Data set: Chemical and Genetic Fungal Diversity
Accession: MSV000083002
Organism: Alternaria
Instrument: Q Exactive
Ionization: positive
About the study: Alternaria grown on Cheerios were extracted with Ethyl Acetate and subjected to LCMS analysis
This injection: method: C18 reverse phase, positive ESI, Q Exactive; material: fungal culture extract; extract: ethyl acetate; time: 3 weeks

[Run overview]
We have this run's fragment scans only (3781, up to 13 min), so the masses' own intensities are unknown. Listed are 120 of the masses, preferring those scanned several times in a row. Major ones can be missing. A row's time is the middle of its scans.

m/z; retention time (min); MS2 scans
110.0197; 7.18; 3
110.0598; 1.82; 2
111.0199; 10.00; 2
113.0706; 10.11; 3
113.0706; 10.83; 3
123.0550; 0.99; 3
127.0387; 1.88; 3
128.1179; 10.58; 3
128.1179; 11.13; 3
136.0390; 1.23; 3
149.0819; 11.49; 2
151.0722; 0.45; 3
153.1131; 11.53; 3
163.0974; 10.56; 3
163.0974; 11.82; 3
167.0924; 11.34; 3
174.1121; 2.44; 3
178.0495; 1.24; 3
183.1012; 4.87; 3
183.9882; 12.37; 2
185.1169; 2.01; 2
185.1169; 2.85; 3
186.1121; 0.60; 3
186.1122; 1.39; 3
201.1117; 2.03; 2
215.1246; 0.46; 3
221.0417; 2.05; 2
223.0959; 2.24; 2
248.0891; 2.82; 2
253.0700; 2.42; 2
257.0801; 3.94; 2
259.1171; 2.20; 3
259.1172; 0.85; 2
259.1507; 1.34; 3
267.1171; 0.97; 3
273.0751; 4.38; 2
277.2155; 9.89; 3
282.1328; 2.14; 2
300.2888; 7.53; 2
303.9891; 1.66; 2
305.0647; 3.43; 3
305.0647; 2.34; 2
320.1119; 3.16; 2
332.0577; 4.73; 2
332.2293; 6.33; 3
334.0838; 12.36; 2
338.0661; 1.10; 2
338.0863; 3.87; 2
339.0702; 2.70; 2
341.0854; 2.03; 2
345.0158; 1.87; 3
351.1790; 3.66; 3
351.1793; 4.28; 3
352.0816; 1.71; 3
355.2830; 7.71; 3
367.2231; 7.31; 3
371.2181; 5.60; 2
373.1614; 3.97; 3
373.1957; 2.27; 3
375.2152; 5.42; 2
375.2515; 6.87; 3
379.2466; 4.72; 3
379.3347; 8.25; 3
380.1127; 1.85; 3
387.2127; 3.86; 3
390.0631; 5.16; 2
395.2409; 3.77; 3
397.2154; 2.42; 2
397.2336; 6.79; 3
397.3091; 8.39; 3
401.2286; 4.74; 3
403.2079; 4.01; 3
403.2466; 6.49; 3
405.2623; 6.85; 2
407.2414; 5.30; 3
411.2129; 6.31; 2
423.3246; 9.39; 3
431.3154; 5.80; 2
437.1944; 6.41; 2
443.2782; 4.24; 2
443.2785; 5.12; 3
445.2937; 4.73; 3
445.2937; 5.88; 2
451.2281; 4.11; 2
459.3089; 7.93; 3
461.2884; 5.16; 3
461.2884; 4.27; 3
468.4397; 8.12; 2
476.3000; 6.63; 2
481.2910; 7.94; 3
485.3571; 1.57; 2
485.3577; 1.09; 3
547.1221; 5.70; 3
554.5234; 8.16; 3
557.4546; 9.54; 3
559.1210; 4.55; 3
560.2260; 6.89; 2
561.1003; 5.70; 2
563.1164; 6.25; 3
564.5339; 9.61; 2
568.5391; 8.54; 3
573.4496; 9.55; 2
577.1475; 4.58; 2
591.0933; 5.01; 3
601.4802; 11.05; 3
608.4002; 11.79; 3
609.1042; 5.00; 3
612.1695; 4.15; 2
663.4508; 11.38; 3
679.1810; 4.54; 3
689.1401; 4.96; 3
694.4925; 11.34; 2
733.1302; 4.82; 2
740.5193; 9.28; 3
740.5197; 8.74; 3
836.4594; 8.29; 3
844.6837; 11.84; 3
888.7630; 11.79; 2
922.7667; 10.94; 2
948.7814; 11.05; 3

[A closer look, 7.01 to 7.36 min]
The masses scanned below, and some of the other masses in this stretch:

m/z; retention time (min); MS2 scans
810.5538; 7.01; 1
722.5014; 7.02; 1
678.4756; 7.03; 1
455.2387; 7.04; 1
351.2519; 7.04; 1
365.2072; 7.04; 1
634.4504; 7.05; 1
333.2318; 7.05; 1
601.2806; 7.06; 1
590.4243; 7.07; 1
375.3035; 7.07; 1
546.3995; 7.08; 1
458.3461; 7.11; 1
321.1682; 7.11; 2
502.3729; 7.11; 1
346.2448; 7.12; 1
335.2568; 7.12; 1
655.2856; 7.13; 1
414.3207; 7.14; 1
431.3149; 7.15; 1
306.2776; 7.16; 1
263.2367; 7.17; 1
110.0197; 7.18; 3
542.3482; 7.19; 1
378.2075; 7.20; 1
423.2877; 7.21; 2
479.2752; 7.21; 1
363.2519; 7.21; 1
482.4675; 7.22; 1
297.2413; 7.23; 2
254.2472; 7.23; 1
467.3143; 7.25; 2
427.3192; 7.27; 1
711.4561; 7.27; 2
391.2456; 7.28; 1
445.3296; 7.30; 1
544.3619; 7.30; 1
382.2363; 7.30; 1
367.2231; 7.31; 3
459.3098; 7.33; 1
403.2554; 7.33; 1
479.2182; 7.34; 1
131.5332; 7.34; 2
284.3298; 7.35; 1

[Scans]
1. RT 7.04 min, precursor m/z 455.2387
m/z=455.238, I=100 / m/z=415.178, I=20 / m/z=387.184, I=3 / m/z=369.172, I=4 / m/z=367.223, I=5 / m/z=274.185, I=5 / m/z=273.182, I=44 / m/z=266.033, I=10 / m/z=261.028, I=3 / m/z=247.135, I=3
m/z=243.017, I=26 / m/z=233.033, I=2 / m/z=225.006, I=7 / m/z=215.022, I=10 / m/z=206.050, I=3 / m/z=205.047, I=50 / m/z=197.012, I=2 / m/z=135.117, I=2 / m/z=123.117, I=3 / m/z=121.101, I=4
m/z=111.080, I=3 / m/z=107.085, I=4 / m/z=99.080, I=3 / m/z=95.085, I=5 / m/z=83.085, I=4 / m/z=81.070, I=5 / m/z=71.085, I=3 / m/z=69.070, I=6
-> Likely formula C25H36O6 ([M+Na]+, ion C25H36NaO6+). Confidence 0.78.
Peak formulas, by exact mass:
455.238 C25H36NaO6+ (precursor)
367.223 C22H32NaO3+ loss of C3H4O3
273.182 C16H26NaO2+
205.047 C9H10NaO4+
135.117 C10H15+
123.117 C9H15+
111.080 C7H11O+
107.085 C8H11+
99.080 C6H11O+
95.085 C7H11+
83.085 C6H11+
81.070 C6H9+
71.085 C5H11+
69.070 C5H9+

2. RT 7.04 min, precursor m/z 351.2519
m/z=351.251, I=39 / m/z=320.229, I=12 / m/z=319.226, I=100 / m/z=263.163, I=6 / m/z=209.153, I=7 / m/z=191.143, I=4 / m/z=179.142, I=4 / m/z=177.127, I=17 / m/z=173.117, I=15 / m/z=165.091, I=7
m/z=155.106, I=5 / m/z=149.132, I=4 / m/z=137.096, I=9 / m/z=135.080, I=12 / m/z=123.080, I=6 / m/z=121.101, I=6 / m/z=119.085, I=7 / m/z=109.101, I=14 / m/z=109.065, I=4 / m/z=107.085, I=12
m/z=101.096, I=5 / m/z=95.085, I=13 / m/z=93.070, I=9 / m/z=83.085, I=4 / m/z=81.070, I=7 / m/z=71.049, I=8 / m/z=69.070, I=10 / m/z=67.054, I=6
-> Likely formula C21H34O4 ([M+H]+, ion C21H35O4+). Confidence 0.81.
Peak formulas, by exact mass:
351.251 C21H35O4+ (precursor)
319.226 C20H31O3+ loss of CH4O
263.163 C16H23O3+ loss of C5H12O
209.153 C13H21O2+
179.142 C12H19O+
177.127 C12H17O+
173.117 C9H17O3+
165.091 C10H13O2+
155.106 C9H15O2+
137.096 C9H13O+
135.080 C9H11O+
123.080 C8H11O+
119.085 C9H11+
109.101 C8H13+
109.065 C7H9O+
107.085 C8H11+
101.096 C6H13O+
95.085 C7H11+
93.070 C7H9+
83.085 C6H11+
81.070 C6H9+
71.049 C4H7O+
69.070 C5H9+
67.054 C5H7+

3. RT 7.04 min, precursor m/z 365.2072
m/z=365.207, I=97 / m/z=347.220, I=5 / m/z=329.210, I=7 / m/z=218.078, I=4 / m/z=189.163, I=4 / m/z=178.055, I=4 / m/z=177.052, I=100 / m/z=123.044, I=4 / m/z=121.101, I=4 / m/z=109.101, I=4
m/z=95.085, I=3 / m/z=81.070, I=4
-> Likely formula C22H30O3 ([M+Na]+, ion C22H30NaO3+). Confidence 0.78.
Peak formulas, by exact mass:
365.207 C22H30NaO3+ (precursor)
329.210 C21H29O3+ loss of CHNa
189.163 C14H21+
177.052 C8H10NaO3+
123.044 C7H7O2+
109.101 C8H13+
81.070 C6H9+

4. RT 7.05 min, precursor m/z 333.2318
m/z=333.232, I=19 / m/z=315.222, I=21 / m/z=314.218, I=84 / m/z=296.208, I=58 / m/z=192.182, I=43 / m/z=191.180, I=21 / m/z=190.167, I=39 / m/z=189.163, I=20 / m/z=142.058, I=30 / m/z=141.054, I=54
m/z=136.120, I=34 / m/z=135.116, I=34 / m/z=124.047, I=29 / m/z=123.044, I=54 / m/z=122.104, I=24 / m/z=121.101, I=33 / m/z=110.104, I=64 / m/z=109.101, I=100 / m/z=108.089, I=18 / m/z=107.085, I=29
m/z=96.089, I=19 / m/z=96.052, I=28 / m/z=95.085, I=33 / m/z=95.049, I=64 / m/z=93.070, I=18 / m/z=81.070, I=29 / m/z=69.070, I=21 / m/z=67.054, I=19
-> Fragments with one fitting formula: 135.116 C10H15+, 123.044 C7H7O2+, 109.101 C8H13+, 107.085 C8H11+, 95.085 C7H11+, 95.049 C6H7O+, 93.070 C7H9+, 81.070 C6H9+, 69.070 C5H9+, 67.054 C5H7+. Formula: undetermined. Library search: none.

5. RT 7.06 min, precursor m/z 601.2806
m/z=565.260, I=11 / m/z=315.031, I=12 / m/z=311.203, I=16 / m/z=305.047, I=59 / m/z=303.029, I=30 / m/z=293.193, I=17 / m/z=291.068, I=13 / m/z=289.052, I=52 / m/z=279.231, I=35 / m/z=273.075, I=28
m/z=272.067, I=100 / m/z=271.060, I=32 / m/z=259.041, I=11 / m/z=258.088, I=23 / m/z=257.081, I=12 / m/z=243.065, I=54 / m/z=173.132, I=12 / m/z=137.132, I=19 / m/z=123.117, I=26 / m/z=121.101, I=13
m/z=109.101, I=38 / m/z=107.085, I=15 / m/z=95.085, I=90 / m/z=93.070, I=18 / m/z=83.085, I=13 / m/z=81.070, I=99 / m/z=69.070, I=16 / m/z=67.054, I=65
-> Precursor loses 2 H2O to 565.260. Fragments with one fitting formula: 173.132 C13H17+, 137.132 C10H17+, 123.117 C9H15+, 109.101 C8H13+, 107.085 C8H11+, 95.085 C7H11+, 93.070 C7H9+, 83.085 C6H11+, 81.070 C6H9+, 69.070 C5H9+, 67.054 C5H7+. Formula: undetermined. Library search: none.

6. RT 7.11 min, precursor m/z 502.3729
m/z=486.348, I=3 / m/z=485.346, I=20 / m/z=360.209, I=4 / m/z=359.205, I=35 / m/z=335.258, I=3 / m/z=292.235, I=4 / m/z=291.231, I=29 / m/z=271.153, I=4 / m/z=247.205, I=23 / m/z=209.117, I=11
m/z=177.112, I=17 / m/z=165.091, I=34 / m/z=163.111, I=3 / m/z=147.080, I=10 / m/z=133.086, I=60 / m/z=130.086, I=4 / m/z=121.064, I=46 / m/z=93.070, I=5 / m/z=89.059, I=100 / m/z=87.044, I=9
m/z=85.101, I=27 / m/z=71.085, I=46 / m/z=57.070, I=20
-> Likely formula C27H48O7 ([M+NH4]+, ion C27H52NO7+). Confidence 0.98. Likely class: Benzene and substituted derivatives.
Candidates for C27H48O7 [M+NH4]+, with the chance of each:
CCCCCCC(C)(C)c1ccc(OCCOCCOCCOCCOCCOCCO)cc1 (21%)
CCCCCCCCCc1ccc(OCCOCCOCCOCCOCCOCCO)cc1 (14%)
none of these (65%)
Peak formulas, by exact mass:
485.346 C27H49O7+ loss of NH3
359.205 C18H31O7+
247.205 C17H27O+
209.117 C12H17O3+
165.091 C10H13O2+
147.080 C10H11O+
121.064 C8H9O+
93.070 C7H9+
87.044 C4H7O2+
85.101 C6H13+
71.085 C5H11+
57.070 C4H9+

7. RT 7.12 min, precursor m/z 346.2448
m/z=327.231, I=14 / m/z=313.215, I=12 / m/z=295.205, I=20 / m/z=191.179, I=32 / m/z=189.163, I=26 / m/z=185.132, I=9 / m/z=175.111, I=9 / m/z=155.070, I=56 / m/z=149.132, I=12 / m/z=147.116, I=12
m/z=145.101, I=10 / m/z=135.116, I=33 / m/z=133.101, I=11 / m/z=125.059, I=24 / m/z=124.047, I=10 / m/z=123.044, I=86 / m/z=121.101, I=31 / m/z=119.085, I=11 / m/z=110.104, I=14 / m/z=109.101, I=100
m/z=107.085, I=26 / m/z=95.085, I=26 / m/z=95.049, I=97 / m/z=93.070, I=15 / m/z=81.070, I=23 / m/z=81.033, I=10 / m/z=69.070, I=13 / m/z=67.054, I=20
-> Composition C22H33O3+; not identified further. The selected precursor is its M+1 isotope peak. Confidence 0.92.

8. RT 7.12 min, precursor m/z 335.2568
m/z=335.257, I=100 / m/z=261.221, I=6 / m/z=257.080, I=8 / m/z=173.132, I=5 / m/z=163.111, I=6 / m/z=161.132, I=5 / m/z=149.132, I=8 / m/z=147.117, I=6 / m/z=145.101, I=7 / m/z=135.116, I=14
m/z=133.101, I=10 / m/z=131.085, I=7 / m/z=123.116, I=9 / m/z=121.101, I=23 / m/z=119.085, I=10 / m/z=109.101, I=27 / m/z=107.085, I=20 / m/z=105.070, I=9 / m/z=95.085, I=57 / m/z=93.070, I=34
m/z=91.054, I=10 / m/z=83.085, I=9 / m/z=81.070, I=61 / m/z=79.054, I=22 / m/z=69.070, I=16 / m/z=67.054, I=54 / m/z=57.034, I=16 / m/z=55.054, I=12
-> A weak lead: MG 18:3, C21H36O4, [M+H-H2O]+. Confidence 0.51.
Peak formulas, by exact mass:
335.257 C21H35O3+ (precursor)
261.221 C18H29O+ loss of C3H6O2
173.132 C13H17+
163.111 C11H15O+
161.132 C12H17+
149.132 C11H17+
147.117 C11H15+
145.101 C11H13+
135.116 C10H15+
133.101 C10H13+
131.085 C10H11+
123.116 C9H15+
119.085 C9H11+
109.101 C8H13+
107.085 C8H11+
105.070 C8H9+
95.085 C7H11+
93.070 C7H9+
91.054 C7H7+
83.085 C6H11+
81.070 C6H9+
79.054 C6H7+
69.070 C5H9+
67.054 C5H7+
57.034 C3H5O+
55.054 C4H7+

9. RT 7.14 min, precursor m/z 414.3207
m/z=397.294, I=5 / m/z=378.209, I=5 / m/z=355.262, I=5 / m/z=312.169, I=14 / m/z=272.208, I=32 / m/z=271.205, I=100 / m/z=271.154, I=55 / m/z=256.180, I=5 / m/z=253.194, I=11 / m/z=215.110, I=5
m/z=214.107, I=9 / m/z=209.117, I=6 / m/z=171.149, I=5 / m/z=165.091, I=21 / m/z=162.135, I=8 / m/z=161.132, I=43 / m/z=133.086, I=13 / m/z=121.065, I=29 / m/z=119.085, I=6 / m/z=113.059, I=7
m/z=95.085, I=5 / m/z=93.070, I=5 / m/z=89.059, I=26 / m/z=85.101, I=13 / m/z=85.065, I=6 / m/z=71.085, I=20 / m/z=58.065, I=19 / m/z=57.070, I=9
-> Composition C23H44NO5+; not identified further. This scan alone may not settle the call.

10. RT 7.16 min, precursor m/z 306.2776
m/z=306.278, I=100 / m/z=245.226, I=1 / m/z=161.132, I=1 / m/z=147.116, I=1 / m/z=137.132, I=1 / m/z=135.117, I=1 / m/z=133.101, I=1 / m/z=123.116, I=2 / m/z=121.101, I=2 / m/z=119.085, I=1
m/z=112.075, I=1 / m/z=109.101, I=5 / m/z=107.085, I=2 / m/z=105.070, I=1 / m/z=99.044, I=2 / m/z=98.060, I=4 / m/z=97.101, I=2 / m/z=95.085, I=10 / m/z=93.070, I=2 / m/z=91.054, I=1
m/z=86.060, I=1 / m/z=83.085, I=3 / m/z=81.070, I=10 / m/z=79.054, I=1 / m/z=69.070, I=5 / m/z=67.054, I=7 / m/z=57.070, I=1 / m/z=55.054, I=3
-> Tentative composition C20H36NO+. Confidence 0.80.
Peak formulas, by exact mass:
306.278 C20H36NO+ (precursor)
245.226 C18H29+ loss of C2H7NO
161.132 C12H17+
147.116 C11H15+
137.132 C10H17+
135.117 C10H15+
133.101 C10H13+
123.116 C9H15+
119.085 C9H11+
112.075 C6H10NO+
109.101 C8H13+
107.085 C8H11+
105.070 C8H9+
98.060 C5H8NO+
97.101 C7H13+
95.085 C7H11+
93.070 C7H9+
91.054 C7H7+
86.060 C4H8NO+
83.085 C6H11+
81.070 C6H9+
79.054 C6H7+
69.070 C5H9+
67.054 C5H7+
57.070 C4H9+
55.054 C4H7+

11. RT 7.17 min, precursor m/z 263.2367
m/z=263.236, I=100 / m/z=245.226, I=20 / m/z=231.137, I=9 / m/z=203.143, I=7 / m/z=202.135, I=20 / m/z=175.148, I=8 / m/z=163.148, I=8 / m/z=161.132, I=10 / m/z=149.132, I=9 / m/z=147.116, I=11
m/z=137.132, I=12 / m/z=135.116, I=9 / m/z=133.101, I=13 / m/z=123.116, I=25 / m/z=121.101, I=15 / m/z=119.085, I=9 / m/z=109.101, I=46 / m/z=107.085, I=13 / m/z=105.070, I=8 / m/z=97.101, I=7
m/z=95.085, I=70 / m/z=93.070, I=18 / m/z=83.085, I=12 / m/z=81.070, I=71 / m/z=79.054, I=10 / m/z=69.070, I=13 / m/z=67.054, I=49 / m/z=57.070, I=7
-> Composition C18H31O+; not identified further. Confidence 1.00. Likely class: Fatty Acyls.
Peak formulas, by exact mass:
263.236 C18H31O+ (precursor)
245.226 C18H29+ loss of H2O
175.148 C13H19+ loss of C5H12O
163.148 C12H19+
161.132 C12H17+
149.132 C11H17+
147.116 C11H15+
137.132 C10H17+
135.116 C10H15+
133.101 C10H13+
123.116 C9H15+
119.085 C9H11+
109.101 C8H13+
107.085 C8H11+
105.070 C8H9+
97.101 C7H13+
95.085 C7H11+
93.070 C7H9+
83.085 C6H11+
81.070 C6H9+
79.054 C6H7+
69.070 C5H9+
67.054 C5H7+
57.070 C4H9+

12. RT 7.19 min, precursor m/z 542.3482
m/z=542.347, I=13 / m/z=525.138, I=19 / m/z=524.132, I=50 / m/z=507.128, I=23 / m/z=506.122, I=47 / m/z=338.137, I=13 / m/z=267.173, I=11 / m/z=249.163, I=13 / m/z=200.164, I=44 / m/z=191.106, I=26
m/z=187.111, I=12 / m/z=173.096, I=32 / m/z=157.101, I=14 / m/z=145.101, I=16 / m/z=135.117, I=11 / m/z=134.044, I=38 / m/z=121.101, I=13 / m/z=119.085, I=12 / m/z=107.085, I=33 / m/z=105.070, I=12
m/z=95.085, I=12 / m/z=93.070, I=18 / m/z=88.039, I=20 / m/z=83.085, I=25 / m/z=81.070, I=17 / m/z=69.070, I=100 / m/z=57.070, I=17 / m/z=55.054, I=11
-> Fragments with one fitting formula: 157.101 C12H13+, 145.101 C11H13+, 135.117 C10H15+, 119.085 C9H11+, 107.085 C8H11+, 105.070 C8H9+, 95.085 C7H11+, 93.070 C7H9+, 88.039 C3H6NO2+, 83.085 C6H11+, 81.070 C6H9+, 69.070 C5H9+, 57.070 C4H9+, 55.054 C4H7+. Formula: undetermined. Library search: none.

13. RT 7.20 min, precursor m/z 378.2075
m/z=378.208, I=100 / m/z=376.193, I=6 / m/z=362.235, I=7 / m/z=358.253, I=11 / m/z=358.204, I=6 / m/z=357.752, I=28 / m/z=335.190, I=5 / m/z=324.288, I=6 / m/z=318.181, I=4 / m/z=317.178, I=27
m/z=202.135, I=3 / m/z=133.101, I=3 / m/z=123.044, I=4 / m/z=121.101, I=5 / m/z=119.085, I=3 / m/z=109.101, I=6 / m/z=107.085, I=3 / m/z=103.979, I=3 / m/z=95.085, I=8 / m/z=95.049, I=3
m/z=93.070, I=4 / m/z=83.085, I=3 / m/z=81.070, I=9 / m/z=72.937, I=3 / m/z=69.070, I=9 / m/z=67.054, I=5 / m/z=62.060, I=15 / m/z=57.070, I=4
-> Fragments with one fitting formula: 133.101 C10H13+, 123.044 C7H7O2+, 119.085 C9H11+, 109.101 C8H13+, 107.085 C8H11+, 95.085 C7H11+, 95.049 C6H7O+, 93.070 C7H9+, 83.085 C6H11+, 81.070 C6H9+, 69.070 C5H9+, 67.054 C5H7+, 62.060 C2H8NO+, 57.070 C4H9+. Formula: undetermined. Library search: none.

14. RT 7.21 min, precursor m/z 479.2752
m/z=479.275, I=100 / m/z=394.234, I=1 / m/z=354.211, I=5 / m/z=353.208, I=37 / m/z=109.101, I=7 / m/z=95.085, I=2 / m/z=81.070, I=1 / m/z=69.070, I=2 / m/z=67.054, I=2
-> Likely formula C28H40O5 ([M+Na]+, ion C28H40NaO5+). Confidence 0.71.
Peak formulas, by exact mass:
479.275 C28H40NaO5+ (precursor)
353.208 C21H30NaO3+
109.101 C8H13+
95.085 C7H11+
69.070 C5H9+
67.054 C5H7+

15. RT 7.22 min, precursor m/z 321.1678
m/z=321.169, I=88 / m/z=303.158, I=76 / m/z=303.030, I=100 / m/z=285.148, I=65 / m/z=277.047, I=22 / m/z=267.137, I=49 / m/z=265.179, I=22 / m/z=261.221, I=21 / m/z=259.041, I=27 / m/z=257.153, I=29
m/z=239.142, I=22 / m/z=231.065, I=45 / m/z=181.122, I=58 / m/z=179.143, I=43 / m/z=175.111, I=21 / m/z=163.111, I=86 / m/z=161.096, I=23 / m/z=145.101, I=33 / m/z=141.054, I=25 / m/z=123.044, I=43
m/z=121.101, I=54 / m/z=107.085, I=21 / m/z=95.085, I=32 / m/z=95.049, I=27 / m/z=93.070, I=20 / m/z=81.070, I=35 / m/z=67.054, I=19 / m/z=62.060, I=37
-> Likely formula C18H24O5 ([M+H]+, ion C18H25O5+). This scan alone may not settle the call. Confidence 0.73.
Peak formulas, by exact mass:
321.169 C18H25O5+ (precursor)
303.158 C18H23O4+ loss of H2O
285.148 C18H21O3+ loss of 2 H2O
267.137 C18H19O2+ loss of 3 H2O
265.179 C16H25O3+ loss of C2O2
257.153 C17H21O2+ loss of CH2O2 + H2O
239.142 C17H19O+
181.122 C11H17O2+
179.143 C12H19O+
175.111 C12H15O+
163.111 C11H15O+
161.096 C11H13O+
145.101 C11H13+
141.054 C7H9O3+
123.044 C7H7O2+
107.085 C8H11+
95.085 C7H11+
95.049 C6H7O+
93.070 C7H9+
81.070 C6H9+
67.054 C5H7+

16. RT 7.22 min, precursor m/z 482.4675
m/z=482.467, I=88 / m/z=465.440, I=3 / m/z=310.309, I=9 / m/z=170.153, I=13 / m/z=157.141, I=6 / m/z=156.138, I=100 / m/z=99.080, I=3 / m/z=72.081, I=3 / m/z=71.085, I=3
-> Tentative composition C29H60N3O2+. Confidence 0.52.
Peak formulas, by exact mass:
482.467 C29H60N3O2+ (precursor)
310.309 C20H40NO+
170.153 C10H20NO+
156.138 C9H18NO+

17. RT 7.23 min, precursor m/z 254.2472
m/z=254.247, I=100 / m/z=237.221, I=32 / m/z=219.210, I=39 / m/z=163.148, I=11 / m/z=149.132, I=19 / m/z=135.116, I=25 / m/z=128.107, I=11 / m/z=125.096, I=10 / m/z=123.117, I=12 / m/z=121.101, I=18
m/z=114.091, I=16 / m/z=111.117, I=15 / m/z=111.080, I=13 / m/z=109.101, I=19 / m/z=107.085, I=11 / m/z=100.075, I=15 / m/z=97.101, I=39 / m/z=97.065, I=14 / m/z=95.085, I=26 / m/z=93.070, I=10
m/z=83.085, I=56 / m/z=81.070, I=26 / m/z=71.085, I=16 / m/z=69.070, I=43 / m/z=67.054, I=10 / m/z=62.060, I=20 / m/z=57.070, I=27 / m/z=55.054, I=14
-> Likely formula C16H31NO ([M+H]+, ion C16H32NO+). Confidence 0.75. Likely class: Fatty Acyls.
Peak formulas, by exact mass:
254.247 C16H32NO+ (precursor)
237.221 C16H29O+ loss of NH3
219.210 C16H27+ loss of H2O + NH3
135.116 C10H15+
128.107 C7H14NO+
125.096 C8H13O+
123.117 C9H15+
114.091 C6H12NO+
111.117 C8H15+
111.080 C7H11O+
109.101 C8H13+
107.085 C8H11+
100.075 C5H10NO+
97.101 C7H13+
97.065 C6H9O+
95.085 C7H11+
93.070 C7H9+
83.085 C6H11+
81.070 C6H9+
71.085 C5H11+
69.070 C5H9+
67.054 C5H7+
62.060 C2H8NO+
57.070 C4H9+
55.054 C4H7+

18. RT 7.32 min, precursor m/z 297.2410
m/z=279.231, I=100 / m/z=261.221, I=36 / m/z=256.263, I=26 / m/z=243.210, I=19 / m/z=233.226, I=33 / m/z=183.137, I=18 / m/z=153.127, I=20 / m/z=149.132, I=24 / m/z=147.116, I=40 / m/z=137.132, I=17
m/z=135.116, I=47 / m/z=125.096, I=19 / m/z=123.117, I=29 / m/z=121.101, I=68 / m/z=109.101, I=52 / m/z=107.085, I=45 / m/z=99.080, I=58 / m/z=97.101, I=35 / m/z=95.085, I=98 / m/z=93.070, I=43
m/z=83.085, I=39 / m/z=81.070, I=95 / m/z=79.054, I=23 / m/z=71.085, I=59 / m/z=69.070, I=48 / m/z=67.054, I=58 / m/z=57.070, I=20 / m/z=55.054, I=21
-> A weak lead: FA 18:1;O2, C18H34O4, [M+H-H2O]+. Confidence 0.54.
Peak formulas, by exact mass:
279.231 C18H31O2+ loss of H2O
261.221 C18H29O+ loss of 2 H2O
243.210 C18H27+ loss of 3 H2O
233.226 C17H29+ loss of CH2O2 + H2O
183.137 C11H19O2+
153.127 C10H17O+
149.132 C11H17+
147.116 C11H15+
137.132 C10H17+
135.116 C10H15+
125.096 C8H13O+
123.117 C9H15+
109.101 C8H13+
107.085 C8H11+
99.080 C6H11O+
97.101 C7H13+
95.085 C7H11+
93.070 C7H9+
83.085 C6H11+
81.070 C6H9+
79.054 C6H7+
71.085 C5H11+
69.070 C5H9+
67.054 C5H7+
57.070 C4H9+
55.054 C4H7+

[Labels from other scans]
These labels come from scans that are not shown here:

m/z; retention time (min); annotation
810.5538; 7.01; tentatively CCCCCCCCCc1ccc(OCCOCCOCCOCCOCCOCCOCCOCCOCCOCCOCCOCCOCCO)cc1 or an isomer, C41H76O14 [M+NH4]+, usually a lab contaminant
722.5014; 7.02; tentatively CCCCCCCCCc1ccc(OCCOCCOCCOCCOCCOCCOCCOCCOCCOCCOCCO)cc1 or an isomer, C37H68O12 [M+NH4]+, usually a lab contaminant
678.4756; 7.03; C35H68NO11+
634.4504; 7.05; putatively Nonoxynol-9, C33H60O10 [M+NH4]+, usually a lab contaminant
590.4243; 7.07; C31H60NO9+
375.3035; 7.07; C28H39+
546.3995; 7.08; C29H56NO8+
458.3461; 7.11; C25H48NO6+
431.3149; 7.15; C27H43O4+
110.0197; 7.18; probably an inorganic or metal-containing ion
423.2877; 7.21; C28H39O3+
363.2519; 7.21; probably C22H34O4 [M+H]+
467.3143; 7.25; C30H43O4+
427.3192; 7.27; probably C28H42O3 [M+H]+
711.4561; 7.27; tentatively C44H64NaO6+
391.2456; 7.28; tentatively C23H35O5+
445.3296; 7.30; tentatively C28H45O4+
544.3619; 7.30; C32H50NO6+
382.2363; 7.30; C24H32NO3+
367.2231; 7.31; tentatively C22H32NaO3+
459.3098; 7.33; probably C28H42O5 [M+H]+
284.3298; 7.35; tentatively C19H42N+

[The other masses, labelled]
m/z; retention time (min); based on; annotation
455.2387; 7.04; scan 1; probably C25H36O6 [M+Na]+
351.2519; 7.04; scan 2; probably C21H34O4 [M+H]+
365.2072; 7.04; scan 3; probably C22H30O3 [M+Na]+
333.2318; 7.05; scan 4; not assigned
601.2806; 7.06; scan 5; not assigned
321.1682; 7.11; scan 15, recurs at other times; probably C18H24O5 [M+H]+ (perhaps background, or a peak's tail)
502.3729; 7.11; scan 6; probably C27H48O7 [M+NH4]+
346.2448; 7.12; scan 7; perhaps an isotope peak of C22H33O3+
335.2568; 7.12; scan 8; tentatively MG 18:3, C21H36O4 [M+H-H2O]+
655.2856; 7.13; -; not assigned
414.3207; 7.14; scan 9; probably C23H44NO5+
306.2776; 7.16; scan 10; tentatively C20H36NO+
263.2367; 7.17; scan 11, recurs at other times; C18H31O+ (perhaps background, or a peak's tail)
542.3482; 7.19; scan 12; not assigned
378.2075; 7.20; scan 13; not assigned
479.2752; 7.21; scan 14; probably C28H40O5 [M+Na]+
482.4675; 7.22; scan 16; tentatively C29H60N3O2+
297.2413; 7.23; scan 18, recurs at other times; tentatively FA 18:1;O2, C18H34O4 [M+H-H2O]+ (perhaps background, or a peak's tail)
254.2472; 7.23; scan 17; probably C16H31NO [M+H]+
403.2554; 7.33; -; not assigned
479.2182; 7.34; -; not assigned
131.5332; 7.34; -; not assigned